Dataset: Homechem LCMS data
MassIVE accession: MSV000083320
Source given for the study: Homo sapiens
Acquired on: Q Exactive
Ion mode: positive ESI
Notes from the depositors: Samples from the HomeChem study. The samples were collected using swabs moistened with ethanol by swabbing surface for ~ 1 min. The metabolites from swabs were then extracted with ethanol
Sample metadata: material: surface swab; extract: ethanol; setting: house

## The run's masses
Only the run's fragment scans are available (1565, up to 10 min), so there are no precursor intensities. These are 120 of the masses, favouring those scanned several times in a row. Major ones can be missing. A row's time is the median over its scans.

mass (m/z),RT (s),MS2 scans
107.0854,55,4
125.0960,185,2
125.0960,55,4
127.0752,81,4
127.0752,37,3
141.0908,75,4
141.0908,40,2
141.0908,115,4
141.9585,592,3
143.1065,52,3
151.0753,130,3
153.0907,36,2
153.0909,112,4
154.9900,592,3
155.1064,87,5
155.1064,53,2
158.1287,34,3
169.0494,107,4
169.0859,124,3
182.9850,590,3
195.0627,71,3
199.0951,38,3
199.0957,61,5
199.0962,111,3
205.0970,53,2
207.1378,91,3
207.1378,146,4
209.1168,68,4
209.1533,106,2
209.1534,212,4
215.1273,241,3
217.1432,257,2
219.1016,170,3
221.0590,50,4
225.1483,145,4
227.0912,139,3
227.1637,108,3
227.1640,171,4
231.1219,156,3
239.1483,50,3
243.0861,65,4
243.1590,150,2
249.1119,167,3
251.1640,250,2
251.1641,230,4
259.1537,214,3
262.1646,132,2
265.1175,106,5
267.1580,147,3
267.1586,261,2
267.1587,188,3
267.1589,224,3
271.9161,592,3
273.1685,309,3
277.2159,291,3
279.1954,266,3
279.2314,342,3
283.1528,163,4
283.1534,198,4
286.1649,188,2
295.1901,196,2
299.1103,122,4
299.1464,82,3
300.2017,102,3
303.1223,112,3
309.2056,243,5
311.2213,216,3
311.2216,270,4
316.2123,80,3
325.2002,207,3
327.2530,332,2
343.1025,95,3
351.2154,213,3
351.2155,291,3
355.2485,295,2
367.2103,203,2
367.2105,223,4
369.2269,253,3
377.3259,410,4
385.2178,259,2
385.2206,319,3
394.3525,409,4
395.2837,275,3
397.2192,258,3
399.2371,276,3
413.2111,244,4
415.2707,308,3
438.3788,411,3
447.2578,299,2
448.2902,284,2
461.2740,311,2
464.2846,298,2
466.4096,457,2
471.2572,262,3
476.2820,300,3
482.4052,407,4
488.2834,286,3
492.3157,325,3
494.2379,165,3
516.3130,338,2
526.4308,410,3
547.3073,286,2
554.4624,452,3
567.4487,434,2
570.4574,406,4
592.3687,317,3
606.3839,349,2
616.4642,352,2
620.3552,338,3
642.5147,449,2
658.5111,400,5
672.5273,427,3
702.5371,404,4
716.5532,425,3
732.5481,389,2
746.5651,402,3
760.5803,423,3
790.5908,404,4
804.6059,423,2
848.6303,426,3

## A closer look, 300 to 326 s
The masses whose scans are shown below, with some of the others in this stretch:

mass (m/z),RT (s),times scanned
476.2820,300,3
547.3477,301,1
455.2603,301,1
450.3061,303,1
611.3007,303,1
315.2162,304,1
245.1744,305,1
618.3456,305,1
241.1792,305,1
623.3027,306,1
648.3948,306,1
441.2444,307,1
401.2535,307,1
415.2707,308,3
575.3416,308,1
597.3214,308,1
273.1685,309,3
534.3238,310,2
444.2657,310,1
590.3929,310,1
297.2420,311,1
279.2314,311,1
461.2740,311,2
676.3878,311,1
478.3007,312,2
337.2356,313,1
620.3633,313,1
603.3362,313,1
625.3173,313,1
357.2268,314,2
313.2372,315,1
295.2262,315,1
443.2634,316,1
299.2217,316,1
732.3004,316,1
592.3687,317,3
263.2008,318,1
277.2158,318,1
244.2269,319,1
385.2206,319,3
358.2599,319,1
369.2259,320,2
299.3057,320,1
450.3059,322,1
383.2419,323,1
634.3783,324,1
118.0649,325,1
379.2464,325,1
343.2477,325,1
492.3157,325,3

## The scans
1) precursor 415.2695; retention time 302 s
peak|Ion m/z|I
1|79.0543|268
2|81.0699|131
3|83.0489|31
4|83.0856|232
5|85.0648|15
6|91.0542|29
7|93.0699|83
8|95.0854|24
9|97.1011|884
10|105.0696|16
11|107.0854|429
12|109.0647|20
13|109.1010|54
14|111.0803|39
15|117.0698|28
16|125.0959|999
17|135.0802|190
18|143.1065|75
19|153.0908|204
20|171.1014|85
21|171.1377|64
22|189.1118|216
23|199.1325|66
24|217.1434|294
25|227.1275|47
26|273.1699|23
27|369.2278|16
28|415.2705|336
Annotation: Best ion formula, uncertain: C22H39O7+. Another ion of the same compound would help confirm this.
Annotated peaks: m/z 415.2705 precursor | m/z 227.1275 C12H19O4+ | m/z 217.1434 C11H21O4+ | m/z 199.1325 C11H19O3+ | m/z 189.1118 C9H17O4+ | m/z 171.1377 C10H19O2+ | m/z 171.1014 C9H15O3+ | m/z 153.0908 C9H13O2+ | m/z 143.1065 C8H15O2+ | m/z 109.1010 C8H13+ | m/z 107.0854 C8H11+ | m/z 97.1011 C7H13+ | m/z 93.0699 C7H9+ | m/z 83.0856 C6H11+ | m/z 81.0699 C6H9+ | m/z 79.0543 C6H7+

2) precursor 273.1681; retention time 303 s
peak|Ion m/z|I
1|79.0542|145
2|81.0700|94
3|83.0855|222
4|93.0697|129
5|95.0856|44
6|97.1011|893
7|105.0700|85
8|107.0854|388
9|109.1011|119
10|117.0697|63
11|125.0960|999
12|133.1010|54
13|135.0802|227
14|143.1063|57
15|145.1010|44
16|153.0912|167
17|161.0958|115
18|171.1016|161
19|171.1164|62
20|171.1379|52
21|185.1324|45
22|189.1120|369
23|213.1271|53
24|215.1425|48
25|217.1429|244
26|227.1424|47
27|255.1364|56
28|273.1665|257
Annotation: Ion C14H25O5+, likely [M+H]+ of C14H24O5; structure open.
Annotated peaks: m/z 273.1665 precursor | m/z 217.1429 C11H21O4+ | m/z 189.1120 C9H17O4+ | m/z 171.1379 C10H19O2+ | m/z 171.1164 C13H15+ | m/z 171.1016 C9H15O3+ | m/z 161.0958 C11H13O+ | m/z 153.0912 C9H13O2+ | m/z 145.1010 C11H13+ | m/z 143.1063 C8H15O2+ | m/z 133.1010 C10H13+ | m/z 117.0697 C9H9+ | m/z 109.1011 C8H13+ | m/z 107.0854 C8H11+ | m/z 105.0700 C8H9+ | m/z 97.1011 C7H13+ | m/z 95.0856 C7H11+ | m/z 93.0697 C7H9+ | m/z 83.0855 C6H11+ | m/z 81.0700 C6H9+ | m/z 79.0542 C6H7+

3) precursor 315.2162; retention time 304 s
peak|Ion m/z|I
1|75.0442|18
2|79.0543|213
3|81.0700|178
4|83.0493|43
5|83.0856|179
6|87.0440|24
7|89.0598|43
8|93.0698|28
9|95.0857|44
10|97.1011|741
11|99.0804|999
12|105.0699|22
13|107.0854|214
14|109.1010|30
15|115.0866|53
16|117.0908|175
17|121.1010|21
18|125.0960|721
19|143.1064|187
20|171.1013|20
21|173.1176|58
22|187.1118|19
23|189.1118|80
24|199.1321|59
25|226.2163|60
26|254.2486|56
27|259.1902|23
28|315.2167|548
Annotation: Best ion formula, uncertain: C17H31O5+.
Annotated peaks: m/z 315.2167 precursor | m/z 199.1321 C11H19O3+ | m/z 189.1118 C9H17O4+ | m/z 173.1176 C9H17O3+ | m/z 143.1064 C8H15O2+ | m/z 117.0908 C6H13O2+ | m/z 107.0854 C8H11+ | m/z 99.0804 C6H11O+ | m/z 97.1011 C7H13+ | m/z 95.0857 C7H11+ | m/z 83.0856 C6H11+ | m/z 83.0493 C5H7O+ | m/z 81.0700 C6H9+ | m/z 79.0543 C6H7+

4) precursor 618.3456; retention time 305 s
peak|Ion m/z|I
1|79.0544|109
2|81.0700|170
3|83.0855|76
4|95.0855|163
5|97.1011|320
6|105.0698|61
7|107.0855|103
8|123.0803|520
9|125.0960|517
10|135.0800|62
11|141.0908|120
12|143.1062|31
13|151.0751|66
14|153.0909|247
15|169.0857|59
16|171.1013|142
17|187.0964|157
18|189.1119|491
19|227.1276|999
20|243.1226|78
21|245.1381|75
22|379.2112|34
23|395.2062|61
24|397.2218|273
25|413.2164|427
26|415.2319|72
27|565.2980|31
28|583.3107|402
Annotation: Low-mass fragments fit 171.1013 C9H15O3+, 141.0908 C8H13O2+, 123.0803 C8H11O+, 107.0855 C8H11+, 105.0698 C8H9+, 97.1011 C7H13+, 95.0855 C7H11+, 83.0855 C6H11+, 81.0700 C6H9+, 79.0544 C6H7+. Ranked ion formulas (unconfirmed): C30H52NO12+, score 0.17. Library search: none.

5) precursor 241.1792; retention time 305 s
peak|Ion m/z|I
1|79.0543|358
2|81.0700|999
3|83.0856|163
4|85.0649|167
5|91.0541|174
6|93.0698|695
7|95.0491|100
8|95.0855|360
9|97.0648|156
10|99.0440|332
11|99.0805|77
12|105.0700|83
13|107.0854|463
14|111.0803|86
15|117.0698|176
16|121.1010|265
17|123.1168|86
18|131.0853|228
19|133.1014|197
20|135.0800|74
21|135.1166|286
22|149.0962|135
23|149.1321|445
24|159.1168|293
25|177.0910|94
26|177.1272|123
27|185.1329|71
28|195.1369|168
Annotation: A weak lead: FA 12:2;O ethyl ester, C14H24O3, [M+H]+.
Annotated peaks: m/z 195.1369 C12H19O2+ | m/z 177.1272 C12H17O+ | m/z 159.1168 C12H15+ | m/z 149.1321 C11H17+ | m/z 135.1166 C10H15+ | m/z 131.0853 C10H11+ | m/z 123.1168 C9H15+ | m/z 121.1010 C9H13+ | m/z 117.0698 C9H9+ | m/z 111.0803 C7H11O+ | m/z 107.0854 C8H11+ | m/z 105.0700 C8H9+ | m/z 99.0805 C6H11O+ | m/z 99.0440 C5H7O2+ | m/z 97.0648 C6H9O+ | m/z 95.0855 C7H11+ | m/z 95.0491 C6H7O+ | m/z 93.0698 C7H9+ | m/z 91.0541 C7H7+ | m/z 85.0649 C5H9O+ | m/z 83.0856 C6H11+ | m/z 81.0700 C6H9+ | m/z 79.0543 C6H7+

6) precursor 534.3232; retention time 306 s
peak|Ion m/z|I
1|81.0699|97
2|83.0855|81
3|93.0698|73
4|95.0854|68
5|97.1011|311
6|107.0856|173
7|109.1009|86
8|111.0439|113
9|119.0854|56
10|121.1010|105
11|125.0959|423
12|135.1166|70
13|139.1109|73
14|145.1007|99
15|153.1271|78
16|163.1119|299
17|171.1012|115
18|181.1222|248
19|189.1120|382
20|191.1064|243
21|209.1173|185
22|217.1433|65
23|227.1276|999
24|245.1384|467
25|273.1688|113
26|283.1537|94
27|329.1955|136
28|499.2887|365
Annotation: Low-mass fragments fit 171.1012 C9H15O3+, 163.1119 C11H15O+, 153.1271 C10H17O+, 145.1007 C11H13+, 135.1166 C10H15+, 121.1010 C9H13+, 119.0854 C9H11+, 111.0439 C6H7O2+, 109.1009 C8H13+, 107.0856 C8H11+, 97.1011 C7H13+, 95.0854 C7H11+, 93.0698 C7H9+, 83.0855 C6H11+, 81.0699 C6H9+. Ranked ion formulas (unconfirmed): C30H48NO5S+, score 0.23. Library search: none.

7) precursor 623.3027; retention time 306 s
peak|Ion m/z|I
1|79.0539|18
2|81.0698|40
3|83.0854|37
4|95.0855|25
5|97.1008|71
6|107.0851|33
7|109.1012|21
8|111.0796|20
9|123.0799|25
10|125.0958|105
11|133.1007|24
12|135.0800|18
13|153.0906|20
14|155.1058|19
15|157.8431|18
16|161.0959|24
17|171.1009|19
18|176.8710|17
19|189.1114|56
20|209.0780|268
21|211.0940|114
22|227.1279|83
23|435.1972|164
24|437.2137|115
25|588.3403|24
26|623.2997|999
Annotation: Best ion formula, uncertain: C30H48NaO12+.
Annotated peaks: m/z 623.2997 precursor | m/z 437.2137 C21H34NaO8+ | m/z 435.1972 C21H32NaO8+ | m/z 227.1279 C12H19O4+ | m/z 211.0940 C9H16NaO4+ | m/z 209.0780 C9H14NaO4+ | m/z 189.1114 C9H17O4+ | m/z 171.1009 C9H15O3+ | m/z 161.0959 C11H13O+ | m/z 155.1058 C9H15O2+ | m/z 153.0906 C9H13O2+ | m/z 133.1007 C10H13+ | m/z 123.0799 C8H11O+ | m/z 111.0796 C7H11O+ | m/z 109.1012 C8H13+ | m/z 107.0851 C8H11+ | m/z 97.1008 C7H13+ | m/z 95.0855 C7H11+ | m/z 83.0854 C6H11+ | m/z 81.0698 C6H9+ | m/z 79.0539 C6H7+

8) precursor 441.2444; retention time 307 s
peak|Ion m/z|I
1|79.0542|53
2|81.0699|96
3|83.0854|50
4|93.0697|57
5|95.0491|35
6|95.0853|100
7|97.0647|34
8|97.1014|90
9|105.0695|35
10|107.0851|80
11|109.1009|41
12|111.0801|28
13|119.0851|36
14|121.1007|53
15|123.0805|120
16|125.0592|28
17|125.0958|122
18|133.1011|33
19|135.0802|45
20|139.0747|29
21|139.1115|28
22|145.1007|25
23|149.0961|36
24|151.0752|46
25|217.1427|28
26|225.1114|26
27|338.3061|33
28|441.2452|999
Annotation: Ion C21H38NaO8+, likely [M+Na]+ of C21H38O8; structure open. Another ion of the same compound would help confirm this.
Annotated peaks: m/z 441.2452 precursor | m/z 225.1114 C12H17O4+ | m/z 217.1427 C11H21O4+ | m/z 151.0752 C9H11O2+ | m/z 149.0961 C10H13O+ | m/z 145.1007 C11H13+ | m/z 139.1115 C9H15O+ | m/z 139.0747 C8H11O2+ | m/z 133.1011 C10H13+ | m/z 125.0592 C7H9O2+ | m/z 123.0805 C8H11O+ | m/z 121.1007 C9H13+ | m/z 119.0851 C9H11+ | m/z 111.0801 C7H11O+ | m/z 109.1009 C8H13+ | m/z 107.0851 C8H11+ | m/z 105.0695 C8H9+ | m/z 97.1014 C7H13+ | m/z 97.0647 C6H9O+ | m/z 95.0853 C7H11+ | m/z 95.0491 C6H7O+ | m/z 93.0697 C7H9+ | m/z 83.0854 C6H11+ | m/z 81.0699 C6H9+ | m/z 79.0542 C6H7+

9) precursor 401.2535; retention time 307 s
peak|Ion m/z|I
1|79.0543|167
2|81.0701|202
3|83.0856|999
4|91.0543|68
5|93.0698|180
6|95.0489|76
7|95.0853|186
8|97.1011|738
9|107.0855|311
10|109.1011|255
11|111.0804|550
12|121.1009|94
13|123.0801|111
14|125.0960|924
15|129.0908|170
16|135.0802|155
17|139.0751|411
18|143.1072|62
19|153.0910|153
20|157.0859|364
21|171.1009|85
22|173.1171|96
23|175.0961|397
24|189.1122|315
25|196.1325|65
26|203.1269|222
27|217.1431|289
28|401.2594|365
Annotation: Ranked ion formulas (unconfirmed): C21H37O7+, score 0.83. If right, neutral C21H36O7, [M+H]+. If C21H37O7+: assigned ions: 217.1431 C11H21O4+, 203.1269 C10H19O4+, 189.1122 C9H17O4+, 175.0961 C8H15O4+, 173.1171 C9H17O3+, 171.1009 C9H15O3+, 157.0859 C8H13O3+, 153.0910 C9H13O2+, 143.1072 C8H15O2+, 139.0751 C8H11O2+, 129.0908 C7H13O2+, 123.0801 C8H11O+, 121.1009 C9H13+, 111.0804 C7H11O+, 109.1011 C8H13+, 107.0855 C8H11+, 97.1011 C7H13+, 95.0853 C7H11+, 95.0489 C6H7O+, 93.0698 C7H9+, 91.0543 C7H7+, 83.0856 C6H11+, 81.0701 C6H9+, 79.0543 C6H7+. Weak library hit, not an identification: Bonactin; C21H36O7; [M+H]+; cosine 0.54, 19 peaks.

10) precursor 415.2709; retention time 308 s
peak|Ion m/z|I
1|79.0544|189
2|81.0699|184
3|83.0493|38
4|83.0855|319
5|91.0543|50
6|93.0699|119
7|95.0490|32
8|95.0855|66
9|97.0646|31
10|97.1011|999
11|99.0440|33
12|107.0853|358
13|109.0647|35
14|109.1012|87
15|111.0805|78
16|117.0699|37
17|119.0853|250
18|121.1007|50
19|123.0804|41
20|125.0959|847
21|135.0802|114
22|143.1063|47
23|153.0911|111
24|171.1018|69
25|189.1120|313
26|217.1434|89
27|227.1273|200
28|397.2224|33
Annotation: Low-mass fragments fit 171.1018 C9H15O3+, 153.0911 C9H13O2+, 121.1007 C9H13+, 119.0853 C9H11+, 111.0805 C7H11O+, 109.1012 C8H13+, 107.0853 C8H11+, 97.1011 C7H13+, 95.0855 C7H11+, 93.0699 C7H9+, 83.0855 C6H11+, 81.0699 C6H9+, 79.0544 C6H7+. Formula: undetermined. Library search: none.

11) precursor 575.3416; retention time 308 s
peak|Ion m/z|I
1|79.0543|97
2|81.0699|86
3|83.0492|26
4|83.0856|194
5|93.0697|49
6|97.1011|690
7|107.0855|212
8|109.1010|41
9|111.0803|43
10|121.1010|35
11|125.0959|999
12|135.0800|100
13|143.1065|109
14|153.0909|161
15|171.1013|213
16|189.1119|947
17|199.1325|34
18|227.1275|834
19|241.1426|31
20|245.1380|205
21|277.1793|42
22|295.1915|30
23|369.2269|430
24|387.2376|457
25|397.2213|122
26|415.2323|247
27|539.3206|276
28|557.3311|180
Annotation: Best ion formula, uncertain: C29H51O11+.
Annotated peaks: m/z 557.3311 C29H49O10+ | m/z 539.3206 C29H47O9+ | m/z 415.2323 C21H35O8+ | m/z 397.2213 C21H33O7+ | m/z 387.2376 C20H35O7+ | m/z 369.2269 C20H33O6+ | m/z 277.1793 C17H25O3+ | m/z 245.1380 C12H21O5+ | m/z 227.1275 C12H19O4+ | m/z 189.1119 C9H17O4+ | m/z 171.1013 C9H15O3+ | m/z 153.0909 C9H13O2+ | m/z 143.1065 C8H15O2+ | m/z 111.0803 C7H11O+ | m/z 109.1010 C8H13+ | m/z 107.0855 C8H11+ | m/z 97.1011 C7H13+ | m/z 93.0697 C7H9+ | m/z 83.0856 C6H11+ | m/z 81.0699 C6H9+ | m/z 79.0543 C6H7+

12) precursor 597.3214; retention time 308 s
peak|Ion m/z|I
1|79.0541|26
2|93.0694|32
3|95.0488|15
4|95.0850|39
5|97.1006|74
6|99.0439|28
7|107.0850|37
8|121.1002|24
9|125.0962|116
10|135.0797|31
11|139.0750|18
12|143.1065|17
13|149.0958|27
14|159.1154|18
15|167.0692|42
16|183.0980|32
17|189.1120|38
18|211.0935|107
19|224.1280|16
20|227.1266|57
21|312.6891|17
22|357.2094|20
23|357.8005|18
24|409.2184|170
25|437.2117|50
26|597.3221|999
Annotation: Best ion formula, uncertain: C29H50NaO11+.
Annotated peaks: m/z 597.3221 precursor | m/z 409.2184 C20H34NaO7+ | m/z 227.1266 C12H19O4+ | m/z 211.0935 C9H16NaO4+ | m/z 189.1120 C9H17O4+ | m/z 183.0980 C8H16NaO3+ | m/z 167.0692 C9H11O3+ | m/z 149.0958 C10H13O+ | m/z 143.1065 C8H15O2+ | m/z 139.0750 C8H11O2+ | m/z 121.1002 C9H13+ | m/z 107.0850 C8H11+ | m/z 99.0439 C5H7O2+ | m/z 97.1006 C7H13+ | m/z 95.0850 C7H11+ | m/z 95.0488 C6H7O+ | m/z 93.0694 C7H9+ | m/z 79.0541 C6H7+

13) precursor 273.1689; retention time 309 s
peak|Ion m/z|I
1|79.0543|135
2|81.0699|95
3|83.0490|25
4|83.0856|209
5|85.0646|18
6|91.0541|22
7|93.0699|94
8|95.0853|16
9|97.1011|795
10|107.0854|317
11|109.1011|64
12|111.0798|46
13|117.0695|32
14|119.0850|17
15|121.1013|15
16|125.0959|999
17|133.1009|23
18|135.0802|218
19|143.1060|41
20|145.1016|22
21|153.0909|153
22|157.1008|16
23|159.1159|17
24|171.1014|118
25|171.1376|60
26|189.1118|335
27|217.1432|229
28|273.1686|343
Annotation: Ion C14H25O5+, likely [M+H]+ of C14H24O5; structure open.
Annotated peaks: m/z 273.1686 precursor | m/z 217.1432 C11H21O4+ | m/z 189.1118 C9H17O4+ | m/z 171.1376 C10H19O2+ | m/z 171.1014 C9H15O3+ | m/z 153.0909 C9H13O2+ | m/z 143.1060 C8H15O2+ | m/z 111.0798 C7H11O+ | m/z 109.1011 C8H13+ | m/z 107.0854 C8H11+ | m/z 97.1011 C7H13+ | m/z 93.0699 C7H9+ | m/z 83.0856 C6H11+ | m/z 81.0699 C6H9+ | m/z 79.0543 C6H7+

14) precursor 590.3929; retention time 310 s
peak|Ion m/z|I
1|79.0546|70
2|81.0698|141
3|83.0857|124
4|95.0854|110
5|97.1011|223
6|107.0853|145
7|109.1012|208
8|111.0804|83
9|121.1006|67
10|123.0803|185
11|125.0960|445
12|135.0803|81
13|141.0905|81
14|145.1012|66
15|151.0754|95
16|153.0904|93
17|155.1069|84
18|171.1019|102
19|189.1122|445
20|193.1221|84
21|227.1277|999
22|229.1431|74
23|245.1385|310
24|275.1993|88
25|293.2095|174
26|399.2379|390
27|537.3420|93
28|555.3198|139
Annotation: Low-mass fragments fit 171.1019 C9H15O3+, 155.1069 C9H15O2+, 145.1012 C11H13+, 123.0803 C8H11O+, 121.1006 C9H13+, 111.0804 C7H11O+, 109.1012 C8H13+, 107.0853 C8H11+, 97.1011 C7H13+, 95.0854 C7H11+, 83.0857 C6H11+, 81.0698 C6H9+, 79.0546 C6H7+. Formula: undetermined. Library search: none.

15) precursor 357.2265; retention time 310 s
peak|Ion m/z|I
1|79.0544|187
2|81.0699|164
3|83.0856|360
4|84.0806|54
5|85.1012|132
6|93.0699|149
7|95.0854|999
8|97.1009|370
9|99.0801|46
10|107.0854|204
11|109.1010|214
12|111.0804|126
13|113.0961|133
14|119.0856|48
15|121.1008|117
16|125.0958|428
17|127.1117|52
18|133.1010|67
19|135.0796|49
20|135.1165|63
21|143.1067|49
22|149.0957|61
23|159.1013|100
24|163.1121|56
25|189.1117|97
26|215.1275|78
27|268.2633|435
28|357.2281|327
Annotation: Ion C19H33O6+, likely [M+H]+ of C19H32O6; structure open. A better scan would help confirm this.
Annotated peaks: m/z 357.2281 precursor | m/z 215.1275 C11H19O4+ | m/z 189.1117 C9H17O4+ | m/z 163.1121 C11H15O+ | m/z 159.1013 C8H15O3+ | m/z 149.0957 C10H13O+ | m/z 143.1067 C8H15O2+ | m/z 135.1165 C10H15+ | m/z 133.1010 C10H13+ | m/z 127.1117 C8H15O+ | m/z 121.1008 C9H13+ | m/z 119.0856 C9H11+ | m/z 113.0961 C7H13O+ | m/z 111.0804 C7H11O+ | m/z 109.1010 C8H13+ | m/z 107.0854 C8H11+ | m/z 99.0801 C6H11O+ | m/z 97.1009 C7H13+ | m/z 95.0854 C7H11+ | m/z 93.0699 C7H9+ | m/z 85.1012 C6H13+ | m/z 83.0856 C6H11+ | m/z 81.0699 C6H9+ | m/z 79.0544 C6H7+

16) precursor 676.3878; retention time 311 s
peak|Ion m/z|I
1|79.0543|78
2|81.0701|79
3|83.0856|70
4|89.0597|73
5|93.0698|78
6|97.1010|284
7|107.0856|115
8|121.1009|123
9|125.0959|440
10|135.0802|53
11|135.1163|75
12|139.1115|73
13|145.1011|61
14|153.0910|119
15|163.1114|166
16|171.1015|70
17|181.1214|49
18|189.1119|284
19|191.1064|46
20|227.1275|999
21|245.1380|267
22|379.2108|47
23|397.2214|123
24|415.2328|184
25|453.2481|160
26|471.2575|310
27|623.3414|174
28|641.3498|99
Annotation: Low-mass fragments fit 171.1015 C9H15O3+, 163.1114 C11H15O+, 145.1011 C11H13+, 139.1115 C9H15O+, 135.1163 C10H15+, 121.1009 C9H13+, 107.0856 C8H11+, 97.1010 C7H13+, 93.0698 C7H9+, 89.0597 C4H9O2+, 83.0856 C6H11+, 81.0701 C6H9+, 79.0543 C6H7+. Ranked ion formulas (unconfirmed): C33H58NO13+, score 0.20. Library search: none.

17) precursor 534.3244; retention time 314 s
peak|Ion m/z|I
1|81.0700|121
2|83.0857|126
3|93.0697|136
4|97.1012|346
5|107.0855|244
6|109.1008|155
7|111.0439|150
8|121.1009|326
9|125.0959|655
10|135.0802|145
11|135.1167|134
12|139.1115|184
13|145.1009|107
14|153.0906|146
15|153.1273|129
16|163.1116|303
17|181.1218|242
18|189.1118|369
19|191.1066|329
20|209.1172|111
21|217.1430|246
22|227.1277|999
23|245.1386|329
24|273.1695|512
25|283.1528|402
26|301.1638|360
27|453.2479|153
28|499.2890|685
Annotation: Neutral losses: H2O + NH3 to 499.2890. Low-mass fragments fit 163.1116 C11H15O+, 153.1273 C10H17O+, 145.1009 C11H13+, 139.1115 C9H15O+, 135.1167 C10H15+, 121.1009 C9H13+, 111.0439 C6H7O2+, 109.1008 C8H13+, 107.0855 C8H11+, 97.1012 C7H13+, 93.0697 C7H9+, 83.0857 C6H11+, 81.0700 C6H9+. Ranked ion formulas (unconfirmed): C26H48NO10+, score 0.20. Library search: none.

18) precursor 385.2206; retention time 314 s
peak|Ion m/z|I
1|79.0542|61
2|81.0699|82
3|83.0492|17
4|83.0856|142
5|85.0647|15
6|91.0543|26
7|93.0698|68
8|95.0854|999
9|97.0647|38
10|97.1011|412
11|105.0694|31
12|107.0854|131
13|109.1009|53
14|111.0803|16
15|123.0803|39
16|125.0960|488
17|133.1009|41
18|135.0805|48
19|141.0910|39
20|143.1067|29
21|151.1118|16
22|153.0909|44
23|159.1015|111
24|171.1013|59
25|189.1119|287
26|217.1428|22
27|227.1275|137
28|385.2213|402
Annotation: Ranked ion formulas (unconfirmed): C20H33O7+, score 0.56. If C20H33O7+: fragments: 227.1275 C12H19O4+, 189.1119 C9H17O4+, 171.1013 C9H15O3+, 159.1015 C8H15O3+, 153.0909 C9H13O2+, 133.1009 C10H13+, 109.1009 C8H13+, 107.0854 C8H11+, 97.1011 C7H13+, 95.0854 C7H11+, 93.0698 C7H9+, 83.0856 C6H11+, 81.0699 C6H9+, 79.0542 C6H7+. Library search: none.

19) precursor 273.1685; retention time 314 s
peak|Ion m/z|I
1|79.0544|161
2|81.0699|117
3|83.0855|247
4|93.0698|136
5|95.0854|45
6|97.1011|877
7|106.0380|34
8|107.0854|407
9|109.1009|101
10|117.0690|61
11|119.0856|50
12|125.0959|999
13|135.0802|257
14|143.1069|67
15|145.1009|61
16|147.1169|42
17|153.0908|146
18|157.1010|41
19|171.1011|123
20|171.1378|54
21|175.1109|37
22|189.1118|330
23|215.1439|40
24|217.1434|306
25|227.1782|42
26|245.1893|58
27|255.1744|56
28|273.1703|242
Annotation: Ion C14H25O5+, likely [M+H]+ of C14H24O5; structure open.
Annotated peaks: m/z 273.1703 precursor | m/z 217.1434 C11H21O4+ | m/z 189.1118 C9H17O4+ | m/z 171.1378 C10H19O2+ | m/z 171.1011 C9H15O3+ | m/z 157.1010 C12H13+ | m/z 153.0908 C9H13O2+ | m/z 147.1169 C11H15+ | m/z 145.1009 C11H13+ | m/z 143.1069 C8H15O2+ | m/z 119.0856 C9H11+ | m/z 117.0690 C9H9+ | m/z 109.1009 C8H13+ | m/z 107.0854 C8H11+ | m/z 97.1011 C7H13+ | m/z 95.0854 C7H11+ | m/z 93.0698 C7H9+ | m/z 83.0855 C6H11+ | m/z 81.0699 C6H9+ | m/z 79.0544 C6H7+

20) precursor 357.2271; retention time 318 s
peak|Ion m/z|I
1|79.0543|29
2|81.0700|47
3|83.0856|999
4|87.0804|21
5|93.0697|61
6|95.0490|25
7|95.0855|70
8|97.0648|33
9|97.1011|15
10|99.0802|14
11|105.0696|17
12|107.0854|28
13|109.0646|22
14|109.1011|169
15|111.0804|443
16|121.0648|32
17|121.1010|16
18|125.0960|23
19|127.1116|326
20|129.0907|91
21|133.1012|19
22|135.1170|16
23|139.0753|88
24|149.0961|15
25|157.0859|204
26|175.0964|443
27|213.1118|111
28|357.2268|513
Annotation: Best ion formula, uncertain: C19H33O6+. A better scan would help confirm this.
Annotated peaks: m/z 357.2268 precursor | m/z 213.1118 C11H17O4+ | m/z 175.0964 C8H15O4+ | m/z 157.0859 C8H13O3+ | m/z 139.0753 C8H11O2+ | m/z 129.0907 C7H13O2+ | m/z 127.1116 C8H15O+ | m/z 111.0804 C7H11O+ | m/z 109.1011 C8H13+ | m/z 95.0855 C7H11+ | m/z 93.0697 C7H9+ | m/z 83.0856 C6H11+ | m/z 81.0700 C6H9+

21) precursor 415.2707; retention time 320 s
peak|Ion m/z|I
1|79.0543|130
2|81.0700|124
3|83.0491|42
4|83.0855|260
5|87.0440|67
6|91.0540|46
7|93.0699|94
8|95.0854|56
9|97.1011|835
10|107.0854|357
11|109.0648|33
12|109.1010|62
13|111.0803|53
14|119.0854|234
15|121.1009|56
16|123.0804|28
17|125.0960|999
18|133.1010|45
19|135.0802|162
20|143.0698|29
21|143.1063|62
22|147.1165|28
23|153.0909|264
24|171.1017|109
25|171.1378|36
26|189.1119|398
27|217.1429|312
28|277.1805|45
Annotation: Low-mass fragments fit 171.1017 C9H15O3+, 143.1063 C8H15O2+, 121.1009 C9H13+, 119.0854 C9H11+, 111.0803 C7H11O+, 109.1010 C8H13+, 107.0854 C8H11+, 97.1011 C7H13+, 95.0854 C7H11+, 93.0699 C7H9+, 87.0440 C4H7O2+, 83.0855 C6H11+, 81.0700 C6H9+, 79.0543 C6H7+. Formula: undetermined. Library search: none.

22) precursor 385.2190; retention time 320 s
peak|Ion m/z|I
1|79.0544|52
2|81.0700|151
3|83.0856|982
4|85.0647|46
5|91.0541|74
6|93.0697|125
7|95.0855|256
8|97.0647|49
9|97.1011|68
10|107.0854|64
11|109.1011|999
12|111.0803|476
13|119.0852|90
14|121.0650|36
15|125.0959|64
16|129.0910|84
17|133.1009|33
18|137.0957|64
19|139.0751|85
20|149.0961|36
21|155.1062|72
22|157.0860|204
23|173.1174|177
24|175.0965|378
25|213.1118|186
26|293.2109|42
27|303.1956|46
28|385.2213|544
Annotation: Low-mass fragments fit 173.1174 C9H17O3+, 157.0860 C8H13O3+, 129.0910 C7H13O2+, 119.0852 C9H11+, 111.0803 C7H11O+, 109.1011 C8H13+, 107.0854 C8H11+, 97.1011 C7H13+, 95.0855 C7H11+, 93.0697 C7H9+, 91.0541 C7H7+, 83.0856 C6H11+, 81.0700 C6H9+, 79.0544 C6H7+. Ranked ion formulas (unconfirmed): C18H34NaO7+, score 0.15. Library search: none.

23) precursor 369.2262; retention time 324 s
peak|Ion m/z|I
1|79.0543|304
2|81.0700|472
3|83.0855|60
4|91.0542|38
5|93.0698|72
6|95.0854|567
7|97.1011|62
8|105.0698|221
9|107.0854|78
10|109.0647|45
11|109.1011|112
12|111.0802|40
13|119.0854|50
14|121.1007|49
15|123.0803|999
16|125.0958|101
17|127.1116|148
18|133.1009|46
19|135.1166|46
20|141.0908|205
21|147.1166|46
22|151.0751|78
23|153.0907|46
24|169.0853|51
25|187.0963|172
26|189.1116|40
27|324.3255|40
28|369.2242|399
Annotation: Best ion formula, uncertain: C20H33O6+. Another ion of the same compound would help confirm this.
Annotated peaks: m/z 369.2242 precursor | m/z 189.1116 C9H17O4+ | m/z 187.0963 C9H15O4+ | m/z 169.0853 C9H13O3+ | m/z 153.0907 C9H13O2+ | m/z 151.0751 C9H11O2+ | m/z 147.1166 C11H15+ | m/z 141.0908 C8H13O2+ | m/z 135.1166 C10H15+ | m/z 133.1009 C10H13+ | m/z 127.1116 C8H15O+ | m/z 123.0803 C8H11O+ | m/z 121.1007 C9H13+ | m/z 119.0854 C9H11+ | m/z 109.1011 C8H13+ | m/z 109.0647 C7H9O+ | m/z 107.0854 C8H11+ | m/z 105.0698 C8H9+ | m/z 97.1011 C7H13+ | m/z 95.0854 C7H11+ | m/z 93.0698 C7H9+ | m/z 83.0855 C6H11+ | m/z 81.0700 C6H9+ | m/z 79.0543 C6H7+

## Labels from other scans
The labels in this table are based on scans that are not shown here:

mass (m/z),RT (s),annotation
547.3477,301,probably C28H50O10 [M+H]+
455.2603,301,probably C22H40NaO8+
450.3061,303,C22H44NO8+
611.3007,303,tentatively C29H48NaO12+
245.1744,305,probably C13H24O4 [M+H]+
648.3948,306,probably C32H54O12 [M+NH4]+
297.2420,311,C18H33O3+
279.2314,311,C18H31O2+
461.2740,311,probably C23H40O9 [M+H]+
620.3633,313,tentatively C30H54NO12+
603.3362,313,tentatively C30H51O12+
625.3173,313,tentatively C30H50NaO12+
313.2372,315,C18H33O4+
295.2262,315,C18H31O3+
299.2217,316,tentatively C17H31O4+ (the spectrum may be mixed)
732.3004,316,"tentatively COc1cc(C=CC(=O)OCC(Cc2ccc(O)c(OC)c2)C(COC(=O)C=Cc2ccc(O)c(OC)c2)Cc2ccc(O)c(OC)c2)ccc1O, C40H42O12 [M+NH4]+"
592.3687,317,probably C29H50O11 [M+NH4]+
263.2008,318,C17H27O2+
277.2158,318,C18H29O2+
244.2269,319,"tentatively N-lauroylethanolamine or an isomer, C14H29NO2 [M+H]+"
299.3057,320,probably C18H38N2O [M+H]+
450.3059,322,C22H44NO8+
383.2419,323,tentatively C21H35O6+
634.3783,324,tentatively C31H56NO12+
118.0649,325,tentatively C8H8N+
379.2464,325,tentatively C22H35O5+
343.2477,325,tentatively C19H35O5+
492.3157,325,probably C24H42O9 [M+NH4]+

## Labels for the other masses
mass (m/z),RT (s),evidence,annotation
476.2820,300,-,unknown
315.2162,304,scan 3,tentatively C17H31O5+
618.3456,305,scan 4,unknown
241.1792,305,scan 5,"tentatively FA 12:2;O ethyl ester, C14H24O3 [M+H]+"
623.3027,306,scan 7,tentatively C30H48NaO12+
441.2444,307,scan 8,probably C21H38O8 [M+Na]+
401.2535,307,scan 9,unknown
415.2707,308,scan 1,tentatively C22H39O7+
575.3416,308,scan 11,tentatively C29H51O11+
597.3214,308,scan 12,tentatively C29H50NaO11+
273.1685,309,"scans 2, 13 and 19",probably C14H24O5 [M+H]+
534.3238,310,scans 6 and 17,unknown
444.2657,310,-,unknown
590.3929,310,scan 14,unknown
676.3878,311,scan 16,unknown
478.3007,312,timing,probably [M+NH4]+ of the molecule that gives 461.2740 (C23H40O9)
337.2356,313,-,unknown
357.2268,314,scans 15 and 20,probably C19H32O6 [M+H]+
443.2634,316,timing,probably [M+H-H2O]+ of the molecule that gives 461.2740 (C23H40O9)
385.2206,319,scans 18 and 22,unknown
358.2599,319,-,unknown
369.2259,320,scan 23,tentatively C20H33O6+

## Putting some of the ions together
- At 311 s, 3 masses probably come from one molecule, C23H40O9: 461.2740 [M+H]+, 478.3007 [M+NH4]+ and 443.2634 [M+H-H2O]+.